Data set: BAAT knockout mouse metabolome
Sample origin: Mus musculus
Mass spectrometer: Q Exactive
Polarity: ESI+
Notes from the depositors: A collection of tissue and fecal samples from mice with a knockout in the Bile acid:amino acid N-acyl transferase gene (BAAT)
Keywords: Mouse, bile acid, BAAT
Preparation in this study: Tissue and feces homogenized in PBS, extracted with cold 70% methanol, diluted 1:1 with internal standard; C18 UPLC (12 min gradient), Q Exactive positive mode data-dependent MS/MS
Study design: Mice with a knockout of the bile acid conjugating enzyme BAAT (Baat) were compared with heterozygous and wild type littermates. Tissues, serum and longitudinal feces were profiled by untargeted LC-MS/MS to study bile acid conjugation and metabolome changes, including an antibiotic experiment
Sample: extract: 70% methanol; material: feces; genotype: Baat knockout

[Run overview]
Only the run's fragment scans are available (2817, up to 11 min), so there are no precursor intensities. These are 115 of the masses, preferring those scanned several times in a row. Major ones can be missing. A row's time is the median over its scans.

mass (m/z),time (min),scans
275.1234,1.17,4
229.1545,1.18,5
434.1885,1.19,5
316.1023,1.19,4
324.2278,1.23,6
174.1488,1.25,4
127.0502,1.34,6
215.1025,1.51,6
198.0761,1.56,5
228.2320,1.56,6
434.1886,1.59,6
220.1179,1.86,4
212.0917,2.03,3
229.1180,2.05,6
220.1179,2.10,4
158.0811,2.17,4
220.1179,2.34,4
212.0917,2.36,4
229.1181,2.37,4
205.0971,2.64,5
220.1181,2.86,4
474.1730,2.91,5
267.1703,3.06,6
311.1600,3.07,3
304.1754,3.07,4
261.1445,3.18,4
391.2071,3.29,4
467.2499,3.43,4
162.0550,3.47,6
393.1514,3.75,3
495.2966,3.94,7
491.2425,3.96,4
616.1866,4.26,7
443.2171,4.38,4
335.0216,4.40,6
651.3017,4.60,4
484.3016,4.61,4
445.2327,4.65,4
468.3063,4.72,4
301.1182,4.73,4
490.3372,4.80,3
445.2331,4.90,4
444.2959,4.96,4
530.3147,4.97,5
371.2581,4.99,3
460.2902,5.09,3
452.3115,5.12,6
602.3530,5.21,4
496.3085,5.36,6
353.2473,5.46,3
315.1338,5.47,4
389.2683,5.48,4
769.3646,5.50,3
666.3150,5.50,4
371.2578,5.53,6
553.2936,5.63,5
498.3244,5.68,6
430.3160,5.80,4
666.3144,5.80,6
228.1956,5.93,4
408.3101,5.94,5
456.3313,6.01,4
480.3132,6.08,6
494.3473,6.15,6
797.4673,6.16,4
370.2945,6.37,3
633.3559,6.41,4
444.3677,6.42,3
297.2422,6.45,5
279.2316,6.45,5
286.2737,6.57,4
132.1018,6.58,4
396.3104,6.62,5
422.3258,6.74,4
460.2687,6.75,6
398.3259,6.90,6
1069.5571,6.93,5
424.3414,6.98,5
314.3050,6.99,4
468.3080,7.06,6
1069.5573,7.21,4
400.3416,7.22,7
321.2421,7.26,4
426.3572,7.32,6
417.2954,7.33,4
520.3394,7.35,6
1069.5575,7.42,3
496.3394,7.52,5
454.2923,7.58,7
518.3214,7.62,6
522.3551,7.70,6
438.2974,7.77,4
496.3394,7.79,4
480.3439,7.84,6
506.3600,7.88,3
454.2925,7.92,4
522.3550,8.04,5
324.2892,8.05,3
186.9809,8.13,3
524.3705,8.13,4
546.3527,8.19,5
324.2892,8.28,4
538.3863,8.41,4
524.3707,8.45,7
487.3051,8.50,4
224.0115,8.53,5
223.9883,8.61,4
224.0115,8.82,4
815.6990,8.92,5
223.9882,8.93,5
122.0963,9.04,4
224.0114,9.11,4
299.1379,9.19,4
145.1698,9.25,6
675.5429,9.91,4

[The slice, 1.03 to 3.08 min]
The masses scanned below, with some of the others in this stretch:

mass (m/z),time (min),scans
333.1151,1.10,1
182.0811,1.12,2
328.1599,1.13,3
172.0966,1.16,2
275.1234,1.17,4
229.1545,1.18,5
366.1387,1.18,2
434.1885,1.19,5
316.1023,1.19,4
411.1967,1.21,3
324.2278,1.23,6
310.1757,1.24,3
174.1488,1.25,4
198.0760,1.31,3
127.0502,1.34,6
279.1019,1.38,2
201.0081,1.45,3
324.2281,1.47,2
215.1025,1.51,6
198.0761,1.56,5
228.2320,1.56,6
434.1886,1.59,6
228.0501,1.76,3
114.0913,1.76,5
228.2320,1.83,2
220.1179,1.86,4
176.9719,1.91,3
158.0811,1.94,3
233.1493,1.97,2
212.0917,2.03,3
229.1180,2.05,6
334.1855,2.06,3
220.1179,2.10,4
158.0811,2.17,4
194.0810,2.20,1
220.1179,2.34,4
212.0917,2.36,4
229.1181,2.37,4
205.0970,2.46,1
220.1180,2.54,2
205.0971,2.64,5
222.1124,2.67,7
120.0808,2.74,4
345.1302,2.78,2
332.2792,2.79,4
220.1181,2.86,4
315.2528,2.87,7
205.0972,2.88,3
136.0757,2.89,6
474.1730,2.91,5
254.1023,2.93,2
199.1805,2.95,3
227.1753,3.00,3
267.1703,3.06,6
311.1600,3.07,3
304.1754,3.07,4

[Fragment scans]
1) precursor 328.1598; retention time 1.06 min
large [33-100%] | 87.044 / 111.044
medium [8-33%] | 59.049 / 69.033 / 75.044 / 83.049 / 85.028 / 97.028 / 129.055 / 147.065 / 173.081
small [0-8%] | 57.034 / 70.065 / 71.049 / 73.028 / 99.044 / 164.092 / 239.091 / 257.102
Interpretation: C12H26NO9+; most likely C12H22O9 as [M+NH4]+. No structure assigned.
Peaks: m/z 257.102 C12H17O6+ | m/z 173.081 C8H13O4+ | m/z 164.092 C6H14NO4+ | m/z 147.065 C6H11O4+ | m/z 129.055 C6H9O3+ | m/z 111.044 C6H7O2+ | m/z 99.044 C5H7O2+ | m/z 97.028 C5H5O2+ | m/z 87.044 C4H7O2+ | m/z 85.028 C4H5O2+ | m/z 83.049 C5H7O+ | m/z 75.044 C3H7O2+ | m/z 73.028 C3H5O2+ | m/z 71.049 C4H7O+ | m/z 69.033 C4H5O+ | m/z 59.049 C3H7O+ | m/z 57.034 C3H5O+

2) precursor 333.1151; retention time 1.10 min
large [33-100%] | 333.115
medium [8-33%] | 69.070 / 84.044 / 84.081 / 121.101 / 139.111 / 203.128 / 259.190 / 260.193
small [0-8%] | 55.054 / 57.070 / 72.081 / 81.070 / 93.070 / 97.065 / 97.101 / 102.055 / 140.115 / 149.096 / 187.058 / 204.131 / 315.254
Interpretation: Elutes with scan 1, and the two masses fit one molecule, C12H22O9, as [M+NH4]+ there and [M+Na]+ here. Going by this scan only: Mass differences fit C6H10O4 to 187.058. By mass alone: 149.096 C10H13O+, 139.111 C9H15O+, 121.101 C9H13+, 102.055 C4H8NO2+, 97.101 C7H13+, 97.065 C6H9O+, 93.070 C7H9+, 84.081 C5H10N+, 84.044 C4H6NO+, 81.070 C6H9+, 72.081 C4H10N+, 69.070 C5H9+, 57.070 C4H9+, 55.054 C4H7+. Possible markers: 84.081 (lysine or pipecolate immonium), 84.044 (glutamate or glutamine fragment).

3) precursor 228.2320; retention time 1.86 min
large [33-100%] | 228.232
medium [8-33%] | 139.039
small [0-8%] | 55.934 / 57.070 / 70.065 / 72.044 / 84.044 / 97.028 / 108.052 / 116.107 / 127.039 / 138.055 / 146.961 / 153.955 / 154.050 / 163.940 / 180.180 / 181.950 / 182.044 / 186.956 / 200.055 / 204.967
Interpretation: Ion formula probably C14H30NO+. This scan alone may not settle the call.

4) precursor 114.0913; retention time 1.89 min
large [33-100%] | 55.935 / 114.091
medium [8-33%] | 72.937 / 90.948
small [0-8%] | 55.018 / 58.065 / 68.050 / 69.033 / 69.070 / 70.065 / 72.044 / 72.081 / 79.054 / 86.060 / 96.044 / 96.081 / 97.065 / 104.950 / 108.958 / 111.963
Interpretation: C6H12NO+; most likely C6H11NO as [M+H]+. No structure assigned.

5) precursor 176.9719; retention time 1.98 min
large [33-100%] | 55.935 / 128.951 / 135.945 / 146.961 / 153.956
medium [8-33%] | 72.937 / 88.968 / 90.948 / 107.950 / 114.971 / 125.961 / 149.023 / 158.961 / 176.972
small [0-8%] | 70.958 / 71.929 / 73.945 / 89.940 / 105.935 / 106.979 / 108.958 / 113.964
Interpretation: Likely inorganic or metal-containing ion.

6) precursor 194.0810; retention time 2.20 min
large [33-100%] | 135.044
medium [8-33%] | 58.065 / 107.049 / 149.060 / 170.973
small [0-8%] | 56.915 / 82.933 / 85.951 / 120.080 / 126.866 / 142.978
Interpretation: The ion is C10H12NO3+. This scan alone may not settle the call.
Ranked candidates for C10H11NO3 [M+H]+: Phenylacetylglycine, O=C(O)CNC(=O)Cc1ccccc1, p=0.20 | none of these, p=0.80
Peaks: m/z 149.060 C9H9O2+ (CH3NO lost) | m/z 135.044 C8H7O2+ (C2H5NO lost) | m/z 120.080 C8H10N+ (C2H2O3 lost) | m/z 107.049 C7H7O+ (C3H5NO2 lost) | m/z 58.065 C3H8N+

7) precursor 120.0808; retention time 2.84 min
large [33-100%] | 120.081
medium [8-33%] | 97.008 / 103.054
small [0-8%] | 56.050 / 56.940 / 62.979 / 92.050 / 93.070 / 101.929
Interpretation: The ion is C8H10N+. Likely class: Organonitrogen compounds.
Peaks: m/z 120.081 C8H10N+ (precursor) | m/z 103.054 C8H7+ (NH3 lost) | m/z 93.070 C7H9+ (HCN lost) | m/z 92.050 C6H6N+ (C2H4 lost) | m/z 56.050 C3H6N+ (C5H4 lost)

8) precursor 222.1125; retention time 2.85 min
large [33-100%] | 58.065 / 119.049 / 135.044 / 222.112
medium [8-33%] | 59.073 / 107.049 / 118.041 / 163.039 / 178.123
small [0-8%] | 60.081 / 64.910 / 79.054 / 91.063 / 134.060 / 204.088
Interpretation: The ion is C12H16NO3+.
Peaks: m/z 222.112 C12H16NO3+ (precursor) | m/z 178.123 C11H16NO+ (CO2 lost) | m/z 163.039 C9H7O3+ (C3H9N lost) | m/z 135.044 C8H7O2+ (C4H9NO lost) | m/z 134.060 C8H8NO+ (C4H8O2 lost) | m/z 119.049 C8H7O+ | m/z 118.041 C8H6O+• | m/z 107.049 C7H7O+ | m/z 60.081 C3H10N+ | m/z 58.065 C3H8N+

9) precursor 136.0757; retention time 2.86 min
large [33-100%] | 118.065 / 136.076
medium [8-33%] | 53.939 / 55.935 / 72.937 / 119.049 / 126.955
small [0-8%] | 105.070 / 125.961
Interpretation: The ion is C8H10NO+.
Peaks: m/z 136.076 C8H10NO+ (precursor) | m/z 119.049 C8H7O+ (NH3 lost) | m/z 118.065 C8H8N+ (H2O lost)

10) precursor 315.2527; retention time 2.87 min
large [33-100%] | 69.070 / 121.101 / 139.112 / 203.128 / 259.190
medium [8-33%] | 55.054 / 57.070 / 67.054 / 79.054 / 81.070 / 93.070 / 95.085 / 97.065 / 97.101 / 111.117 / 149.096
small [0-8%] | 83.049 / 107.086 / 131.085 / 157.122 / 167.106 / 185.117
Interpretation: Dibutyl sebacate, C18H34O4, [M+H]+, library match (level 2). SMILES CCCCOC(=O)CCCCCCCCC(=O)OCCCC. Belongs to Lipids and lipid-like molecules / Fatty Acyls.
Peaks: m/z 259.190 C14H27O4+ (C4H8 lost) | m/z 203.128 C10H19O4+ | m/z 185.117 C10H17O3+ | m/z 167.106 C10H15O2+ | m/z 157.122 C9H17O2+ | m/z 149.096 C10H13O+ | m/z 139.112 C9H15O+ | m/z 131.085 C10H11+ | m/z 121.101 C9H13+ | m/z 111.117 C8H15+ | m/z 107.086 C8H11+ | m/z 97.101 C7H13+ | m/z 97.065 C6H9O+ | m/z 95.085 C7H11+ | m/z 93.070 C7H9+ | m/z 83.049 C5H7O+ | m/z 81.070 C6H9+ | m/z 79.054 C6H7+ | m/z 69.070 C5H9+ | m/z 67.054 C5H7+ | m/z 57.070 C4H9+ | m/z 55.054 C4H7+

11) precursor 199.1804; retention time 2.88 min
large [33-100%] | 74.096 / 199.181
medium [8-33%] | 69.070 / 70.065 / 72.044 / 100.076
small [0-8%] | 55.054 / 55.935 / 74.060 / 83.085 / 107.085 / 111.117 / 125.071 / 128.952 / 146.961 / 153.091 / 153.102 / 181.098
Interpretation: C11H23N2O+; most likely C11H22N2O as [M+H]+. No structure assigned. Likely class: Organic carbonic acids and derivatives.
Ranked candidates for C11H22N2O [M+H]+: 3-cyclohexyl-1,1-diethylurea, CCN(CC)C(=O)NC1CCCCC1, p=0.39 | 3-(cyclopentylmethyl)-1,1-diethylurea, CCN(CC)C(=O)NCC1CCCC1, p=0.03 | none of these, p=0.58
Peaks: m/z 199.181 C11H23N2O+ (precursor) | m/z 107.085 C8H11+ | m/z 100.076 C5H10NO+ (C6H13N lost) | m/z 83.085 C6H11+ | m/z 74.096 C4H12N+ | m/z 72.044 C3H6NO+ | m/z 70.065 C4H8N+ | m/z 69.070 C5H9+ | m/z 55.054 C4H7+

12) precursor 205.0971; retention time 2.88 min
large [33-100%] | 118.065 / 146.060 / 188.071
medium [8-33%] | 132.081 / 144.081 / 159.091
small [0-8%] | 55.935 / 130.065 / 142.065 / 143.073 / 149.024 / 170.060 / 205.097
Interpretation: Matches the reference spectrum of Tryptophan. Formula C11H12N2O2, ion [M+H]+, structure NC(Cc1c[nH]c2ccccc12)C(=O)O. Belongs to Organoheterocyclic compounds / Indoles and derivatives.
Peaks: m/z 205.097 C11H13N2O2+ (precursor) | m/z 188.071 C11H10NO2+ (NH3 lost) | m/z 170.060 C11H8NO+ (H2O + NH3 lost) | m/z 159.091 C10H11N2+ tryptophan immonium | m/z 146.060 C9H8NO+ (C2H5NO lost) | m/z 144.081 C10H10N+ (CH3NO2 lost) | m/z 142.065 C10H8N+ (CH5NO2 lost) | m/z 132.081 C9H10N+ (C2H3NO2 lost) | m/z 130.065 C9H8N+ indolylmethyl (quinolinium) | m/z 118.065 C8H8N+ (C3H5NO2 lost)

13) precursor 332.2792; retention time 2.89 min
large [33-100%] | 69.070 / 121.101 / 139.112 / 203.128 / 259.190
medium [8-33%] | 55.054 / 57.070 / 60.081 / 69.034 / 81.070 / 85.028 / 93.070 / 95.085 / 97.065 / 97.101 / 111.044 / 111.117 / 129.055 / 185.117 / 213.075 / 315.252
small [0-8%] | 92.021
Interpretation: The ion is C18H38NO4+. Likely class: Fatty Acyls.
Peaks: m/z 315.252 C18H35O4+ (NH3 lost) | m/z 259.190 C14H27O4+ (C4H11N lost) | m/z 203.128 C10H19O4+ | m/z 139.112 C9H15O+ | m/z 129.055 C6H9O3+ | m/z 121.101 C9H13+ | m/z 111.117 C8H15+ | m/z 111.044 C6H7O2+ | m/z 97.101 C7H13+ | m/z 97.065 C6H9O+ | m/z 95.085 C7H11+ | m/z 93.070 C7H9+ | m/z 85.028 C4H5O2+ | m/z 81.070 C6H9+ | m/z 69.070 C5H9+ | m/z 69.034 C4H5O+ | m/z 57.070 C4H9+ | m/z 55.054 C4H7+

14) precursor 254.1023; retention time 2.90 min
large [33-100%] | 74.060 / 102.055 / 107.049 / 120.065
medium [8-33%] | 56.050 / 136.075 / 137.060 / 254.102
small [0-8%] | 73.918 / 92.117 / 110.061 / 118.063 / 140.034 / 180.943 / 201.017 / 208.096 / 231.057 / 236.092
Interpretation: Level 3: related to the [M+H]+ ion of a known compound, CC(O)C(NC(=O)Cc1ccccc1)C(=O)O, with +O (+15.9949 Da). (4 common, 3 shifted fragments) That gives C12H15NO5 ([M+H]+). Reads as an extra oxygen (hydroxylated or oxidized form). Treat the relationship as a lead only.
Peaks: m/z 254.102 C12H16NO5+ (precursor) | m/z 236.092 C12H14NO4+ (H2O lost) | m/z 208.096 C11H14NO3+ (CH2O2 lost) | m/z 120.065 C4H10NO3+ | m/z 107.049 C7H7O+ | m/z 102.055 C4H8NO2+ | m/z 74.060 C3H8NO+ | m/z 56.050 C3H6N+

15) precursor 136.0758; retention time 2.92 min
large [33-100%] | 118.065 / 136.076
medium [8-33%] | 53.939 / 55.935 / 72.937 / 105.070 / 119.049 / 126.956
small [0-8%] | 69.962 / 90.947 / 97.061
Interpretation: The ion is C8H10NO+.
Peaks: m/z 136.076 C8H10NO+ (precursor) | m/z 119.049 C8H7O+ (NH3 lost) | m/z 118.065 C8H8N+ (H2O lost)

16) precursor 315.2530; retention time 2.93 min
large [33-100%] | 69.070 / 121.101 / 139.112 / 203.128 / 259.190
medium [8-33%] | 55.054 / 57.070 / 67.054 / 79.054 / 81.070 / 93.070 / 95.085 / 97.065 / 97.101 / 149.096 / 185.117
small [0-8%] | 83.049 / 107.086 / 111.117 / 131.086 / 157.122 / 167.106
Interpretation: Dibutyl sebacate, C18H34O4, [M+H]+, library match (level 2). SMILES C(CC)COC(=O)CCCCCCCCC(=O)OCCCC. Belongs to Fatty Acyls.
Peaks: m/z 259.190 C14H27O4+ (C4H8 lost) | m/z 203.128 C10H19O4+ | m/z 185.117 C10H17O3+ | m/z 167.106 C10H15O2+ | m/z 157.122 C9H17O2+ | m/z 149.096 C10H13O+ | m/z 139.112 C9H15O+ | m/z 131.086 C10H11+ | m/z 121.101 C9H13+ | m/z 111.117 C8H15+ | m/z 107.086 C8H11+ | m/z 97.101 C7H13+ | m/z 97.065 C6H9O+ | m/z 95.085 C7H11+ | m/z 93.070 C7H9+ | m/z 83.049 C5H7O+ | m/z 81.070 C6H9+ | m/z 79.054 C6H7+ | m/z 69.070 C5H9+ | m/z 67.054 C5H7+ | m/z 57.070 C4H9+ | m/z 55.054 C4H7+

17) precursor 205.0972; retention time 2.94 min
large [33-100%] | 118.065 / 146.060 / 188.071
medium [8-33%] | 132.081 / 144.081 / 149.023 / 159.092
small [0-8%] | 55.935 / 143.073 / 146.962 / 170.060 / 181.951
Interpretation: C11H12N2O2, seen as [M+H]+. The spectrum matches Tryptophan, NC(Cc1c[nH]c2ccccc12)C(=O)O (MSI level 2). Class: Organoheterocyclic compounds / Indoles and derivatives.
Peaks: m/z 188.071 C11H10NO2+ (NH3 lost) | m/z 170.060 C11H8NO+ (H2O + NH3 lost) | m/z 159.092 C10H11N2+ tryptophan immonium | m/z 146.060 C9H8NO+ (C2H5NO lost) | m/z 144.081 C10H10N+ (CH3NO2 lost) | m/z 132.081 C9H10N+ (C2H3NO2 lost) | m/z 118.065 C8H8N+ (C3H5NO2 lost)

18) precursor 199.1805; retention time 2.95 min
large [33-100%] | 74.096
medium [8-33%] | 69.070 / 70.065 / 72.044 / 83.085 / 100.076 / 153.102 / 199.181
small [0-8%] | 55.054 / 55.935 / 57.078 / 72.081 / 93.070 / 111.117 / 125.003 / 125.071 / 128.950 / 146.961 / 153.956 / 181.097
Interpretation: C11H23N2O+; most likely C11H22N2O as [M+H]+. No structure assigned. Likely class: Organic carbonic acids and derivatives.
Ranked candidates for C11H22N2O [M+H]+: 3-cyclohexyl-1,1-diethylurea, CCN(CC)C(=O)NC1CCCCC1, p=0.39 | 3-(cyclopentylmethyl)-1,1-diethylurea, CCN(CC)C(=O)NCC1CCCC1, p=0.03 | none of these, p=0.58
Peaks: m/z 199.181 C11H23N2O+ (precursor) | m/z 100.076 C5H10NO+ (C6H13N lost) | m/z 83.085 C6H11+ | m/z 74.096 C4H12N+ | m/z 72.081 C4H10N+ | m/z 72.044 C3H6NO+ | m/z 70.065 C4H8N+ | m/z 69.070 C5H9+ | m/z 55.054 C4H7+

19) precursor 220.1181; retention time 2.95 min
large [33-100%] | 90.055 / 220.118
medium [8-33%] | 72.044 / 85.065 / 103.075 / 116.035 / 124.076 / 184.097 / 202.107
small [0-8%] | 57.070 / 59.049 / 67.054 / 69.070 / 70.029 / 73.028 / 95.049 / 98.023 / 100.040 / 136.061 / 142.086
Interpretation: Level 2: pantothenic acid | C9H17NO5 | [M+H]+ | CC(C)(CO)C(O)C(=O)NCCC(=O)O. Belongs to Organic oxygen compounds > Organooxygen compounds.
Peaks: m/z 220.118 C9H18NO5+ (precursor) | m/z 202.107 C9H16NO4+ (H2O lost) | m/z 184.097 C9H14NO3+ (2 H2O lost) | m/z 142.086 C7H12NO2+ (C2H6O3 lost) | m/z 124.076 C7H10NO+ | m/z 116.035 C4H6NO3+ | m/z 103.075 C5H11O2+ | m/z 100.040 C4H6NO2+ | m/z 98.023 C4H4NO2+ | m/z 95.049 C6H7O+ | m/z 90.055 C3H8NO2+ | m/z 85.065 C5H9O+ | m/z 73.028 C3H5O2+ | m/z 72.044 C3H6NO+ | m/z 70.029 C3H4NO+ | m/z 69.070 C5H9+ | m/z 67.054 C5H7+ | m/z 59.049 C3H7O+ | m/z 57.070 C4H9+

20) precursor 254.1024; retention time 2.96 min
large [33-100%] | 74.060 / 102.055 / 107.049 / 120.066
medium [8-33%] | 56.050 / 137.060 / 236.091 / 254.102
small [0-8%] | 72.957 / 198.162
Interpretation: C12H16NO5+; most likely C12H15NO5 as [M+H]+. No structure assigned. Likely class: Carboxylic acids and derivatives.
Ranked candidates for C12H15NO5 [M+H]+: 3-hydroxy-2-[[2-(4-hydroxyphenyl)acetyl]amino]butanoic acid, CC(O)C(NC(=O)Cc1ccc(O)cc1)C(=O)O (in silico), p=0.18 | none of these, p=0.82
Peaks: m/z 254.102 C12H16NO5+ (precursor) | m/z 236.091 C12H14NO4+ (H2O lost) | m/z 137.060 C8H9O2+ | m/z 120.066 C4H10NO3+ | m/z 107.049 C7H7O+ | m/z 102.055 C4H8NO2+ | m/z 74.060 C3H8NO+ | m/z 56.050 C3H6N+

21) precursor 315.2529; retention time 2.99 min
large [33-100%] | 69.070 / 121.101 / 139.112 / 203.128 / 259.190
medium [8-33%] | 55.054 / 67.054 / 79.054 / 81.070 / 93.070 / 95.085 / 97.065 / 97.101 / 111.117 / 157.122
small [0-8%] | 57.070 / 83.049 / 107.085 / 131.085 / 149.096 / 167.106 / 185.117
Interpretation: Neutral formula C18H34O4 ([M+H]+); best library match Dibutyl sebacate, SMILES CCCCOC(=O)CCCCCCCCC(=O)OCCCC. Class: Lipids and lipid-like molecules > Fatty Acyls.
Peaks: m/z 259.190 C14H27O4+ (C4H8 lost) | m/z 203.128 C10H19O4+ | m/z 185.117 C10H17O3+ | m/z 167.106 C10H15O2+ | m/z 157.122 C9H17O2+ | m/z 149.096 C10H13O+ | m/z 139.112 C9H15O+ | m/z 131.085 C10H11+ | m/z 121.101 C9H13+ | m/z 111.117 C8H15+ | m/z 107.085 C8H11+ | m/z 97.101 C7H13+ | m/z 97.065 C6H9O+ | m/z 95.085 C7H11+ | m/z 93.070 C7H9+ | m/z 83.049 C5H7O+ | m/z 81.070 C6H9+ | m/z 79.054 C6H7+ | m/z 69.070 C5H9+ | m/z 67.054 C5H7+ | m/z 57.070 C4H9+ | m/z 55.054 C4H7+

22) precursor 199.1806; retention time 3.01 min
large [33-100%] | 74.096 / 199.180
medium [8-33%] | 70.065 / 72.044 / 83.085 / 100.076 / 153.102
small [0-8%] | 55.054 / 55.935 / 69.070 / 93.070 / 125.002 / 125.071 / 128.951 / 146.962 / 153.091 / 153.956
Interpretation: C11H23N2O+; most likely C11H22N2O as [M+H]+. No structure assigned. Likely class: Organic carbonic acids and derivatives.
Ranked candidates for C11H22N2O [M+H]+: 3-cyclohexyl-1,1-diethylurea, CCN(CC)C(=O)NC1CCCCC1, p=0.20 | none of these, p=0.80
Peaks: m/z 199.180 C11H23N2O+ (precursor) | m/z 100.076 C5H10NO+ (C6H13N lost) | m/z 83.085 C6H11+ | m/z 74.096 C4H12N+ | m/z 72.044 C3H6NO+ | m/z 70.065 C4H8N+ | m/z 55.054 C4H7+

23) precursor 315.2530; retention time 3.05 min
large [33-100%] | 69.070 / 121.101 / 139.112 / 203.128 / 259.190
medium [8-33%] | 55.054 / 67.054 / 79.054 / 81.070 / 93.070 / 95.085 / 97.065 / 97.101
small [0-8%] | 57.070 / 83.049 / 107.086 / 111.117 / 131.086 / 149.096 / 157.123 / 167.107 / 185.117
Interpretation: Level 2: Dibutyl sebacate | C18H34O4 | [M+H]+ | CCCCOC(=O)CCCCCCCCC(=O)OCCCC. Class: Lipids and lipid-like molecules / Fatty Acyls.
Peaks: m/z 259.190 C14H27O4+ (C4H8 lost) | m/z 203.128 C10H19O4+ | m/z 185.117 C10H17O3+ | m/z 167.107 C10H15O2+ | m/z 157.123 C9H17O2+ | m/z 149.096 C10H13O+ | m/z 139.112 C9H15O+ | m/z 131.086 C10H11+ | m/z 121.101 C9H13+ | m/z 111.117 C8H15+ | m/z 107.086 C8H11+ | m/z 97.101 C7H13+ | m/z 97.065 C6H9O+ | m/z 95.085 C7H11+ | m/z 93.070 C7H9+ | m/z 83.049 C5H7O+ | m/z 81.070 C6H9+ | m/z 79.054 C6H7+ | m/z 69.070 C5H9+ | m/z 67.054 C5H7+ | m/z 57.070 C4H9+ | m/z 55.054 C4H7+

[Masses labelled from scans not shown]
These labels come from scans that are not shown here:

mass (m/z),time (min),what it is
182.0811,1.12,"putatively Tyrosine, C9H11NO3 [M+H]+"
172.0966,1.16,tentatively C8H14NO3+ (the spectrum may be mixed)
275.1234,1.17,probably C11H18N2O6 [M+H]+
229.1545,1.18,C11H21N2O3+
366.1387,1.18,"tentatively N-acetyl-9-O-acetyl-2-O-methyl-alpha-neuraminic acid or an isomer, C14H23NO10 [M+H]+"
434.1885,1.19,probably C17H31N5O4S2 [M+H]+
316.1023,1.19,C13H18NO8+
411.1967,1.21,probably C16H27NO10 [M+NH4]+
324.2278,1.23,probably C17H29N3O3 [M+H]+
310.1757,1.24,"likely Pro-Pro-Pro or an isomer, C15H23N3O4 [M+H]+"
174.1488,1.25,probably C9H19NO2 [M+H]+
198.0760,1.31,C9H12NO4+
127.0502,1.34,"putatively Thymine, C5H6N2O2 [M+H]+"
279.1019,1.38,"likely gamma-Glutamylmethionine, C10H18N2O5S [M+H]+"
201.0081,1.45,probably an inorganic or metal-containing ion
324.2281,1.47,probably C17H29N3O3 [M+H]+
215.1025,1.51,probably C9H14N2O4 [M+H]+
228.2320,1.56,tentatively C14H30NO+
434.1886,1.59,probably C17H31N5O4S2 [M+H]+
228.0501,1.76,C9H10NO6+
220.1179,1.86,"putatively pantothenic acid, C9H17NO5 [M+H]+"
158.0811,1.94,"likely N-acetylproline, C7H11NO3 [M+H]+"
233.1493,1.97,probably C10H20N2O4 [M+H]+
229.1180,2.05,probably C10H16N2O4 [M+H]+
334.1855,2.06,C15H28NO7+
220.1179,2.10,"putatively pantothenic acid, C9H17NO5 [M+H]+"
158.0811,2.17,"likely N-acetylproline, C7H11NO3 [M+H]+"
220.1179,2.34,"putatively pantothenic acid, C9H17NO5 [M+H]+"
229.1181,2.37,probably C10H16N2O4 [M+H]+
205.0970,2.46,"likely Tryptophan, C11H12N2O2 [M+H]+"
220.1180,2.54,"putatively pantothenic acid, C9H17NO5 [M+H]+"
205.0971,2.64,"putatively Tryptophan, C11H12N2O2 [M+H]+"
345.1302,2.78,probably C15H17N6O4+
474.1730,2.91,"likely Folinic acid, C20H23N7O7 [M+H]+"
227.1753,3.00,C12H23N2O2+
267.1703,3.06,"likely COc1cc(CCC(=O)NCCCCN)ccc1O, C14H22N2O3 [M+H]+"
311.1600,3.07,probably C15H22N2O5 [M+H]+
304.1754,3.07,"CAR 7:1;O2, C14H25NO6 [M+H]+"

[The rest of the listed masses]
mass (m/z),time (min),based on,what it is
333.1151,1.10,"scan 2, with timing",probably [M+Na]+ of the molecule that gives 328.1599 (C12H22O9)
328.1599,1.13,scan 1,probably C12H22O9 [M+NH4]+
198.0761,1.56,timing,probably [M+H-NH3]+ of the molecule that gives 215.1025 (C9H14N2O4)
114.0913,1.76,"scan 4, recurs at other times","probably C6H11NO [M+H]+ (perhaps background, or a peak's tail)"
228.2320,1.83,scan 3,tentatively C14H30NO+
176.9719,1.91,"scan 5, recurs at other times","probably an inorganic or metal-containing ion (perhaps background, or a peak's tail)"
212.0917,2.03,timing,probably [M+H-NH3]+ of the molecule that gives 229.1180 (C10H16N2O4)
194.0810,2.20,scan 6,probably C10H12NO3+
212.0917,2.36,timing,probably [M+H-NH3]+ of the molecule that gives 229.1181 (C10H16N2O4)
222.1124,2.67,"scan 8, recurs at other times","C12H16NO3+ (perhaps background, or a peak's tail)"
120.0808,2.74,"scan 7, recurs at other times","C8H10N+ (perhaps background, or a peak's tail)"
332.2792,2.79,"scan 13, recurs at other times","C18H38NO4+ (perhaps background, or a peak's tail)"
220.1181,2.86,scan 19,"putatively pantothenic acid, C9H17NO5 [M+H]+"
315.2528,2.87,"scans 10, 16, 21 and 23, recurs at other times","putatively Dibutyl sebacate, C18H34O4 [M+H]+, usually a lab contaminant (perhaps background, or a peak's tail)"
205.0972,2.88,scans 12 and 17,"putatively Tryptophan, C11H12N2O2 [M+H]+"
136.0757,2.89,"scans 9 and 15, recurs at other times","C8H10NO+ (perhaps background, or a peak's tail)"
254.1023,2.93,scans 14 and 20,probably C12H15NO5 [M+H]+
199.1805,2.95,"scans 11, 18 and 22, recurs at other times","probably C11H22N2O [M+H]+ (perhaps background, or a peak's tail)"

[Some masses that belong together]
- At 1.13 min, 2 masses probably come from one molecule, C12H22O9: 328.1599 [M+NH4]+ and 333.1151 [M+Na]+.
- At 1.51 min, 2 masses probably come from one molecule, C9H14N2O4: 215.1025 [M+H]+ and 198.0761 [M+H-NH3]+.
- At 2.05 min, 2 masses probably come from one molecule, C10H16N2O4: 229.1180 [M+H]+ and 212.0917 [M+H-NH3]+.
- At 2.37 min, 2 masses probably come from one molecule, C10H16N2O4: 229.1181 [M+H]+ and 212.0917 [M+H-NH3]+.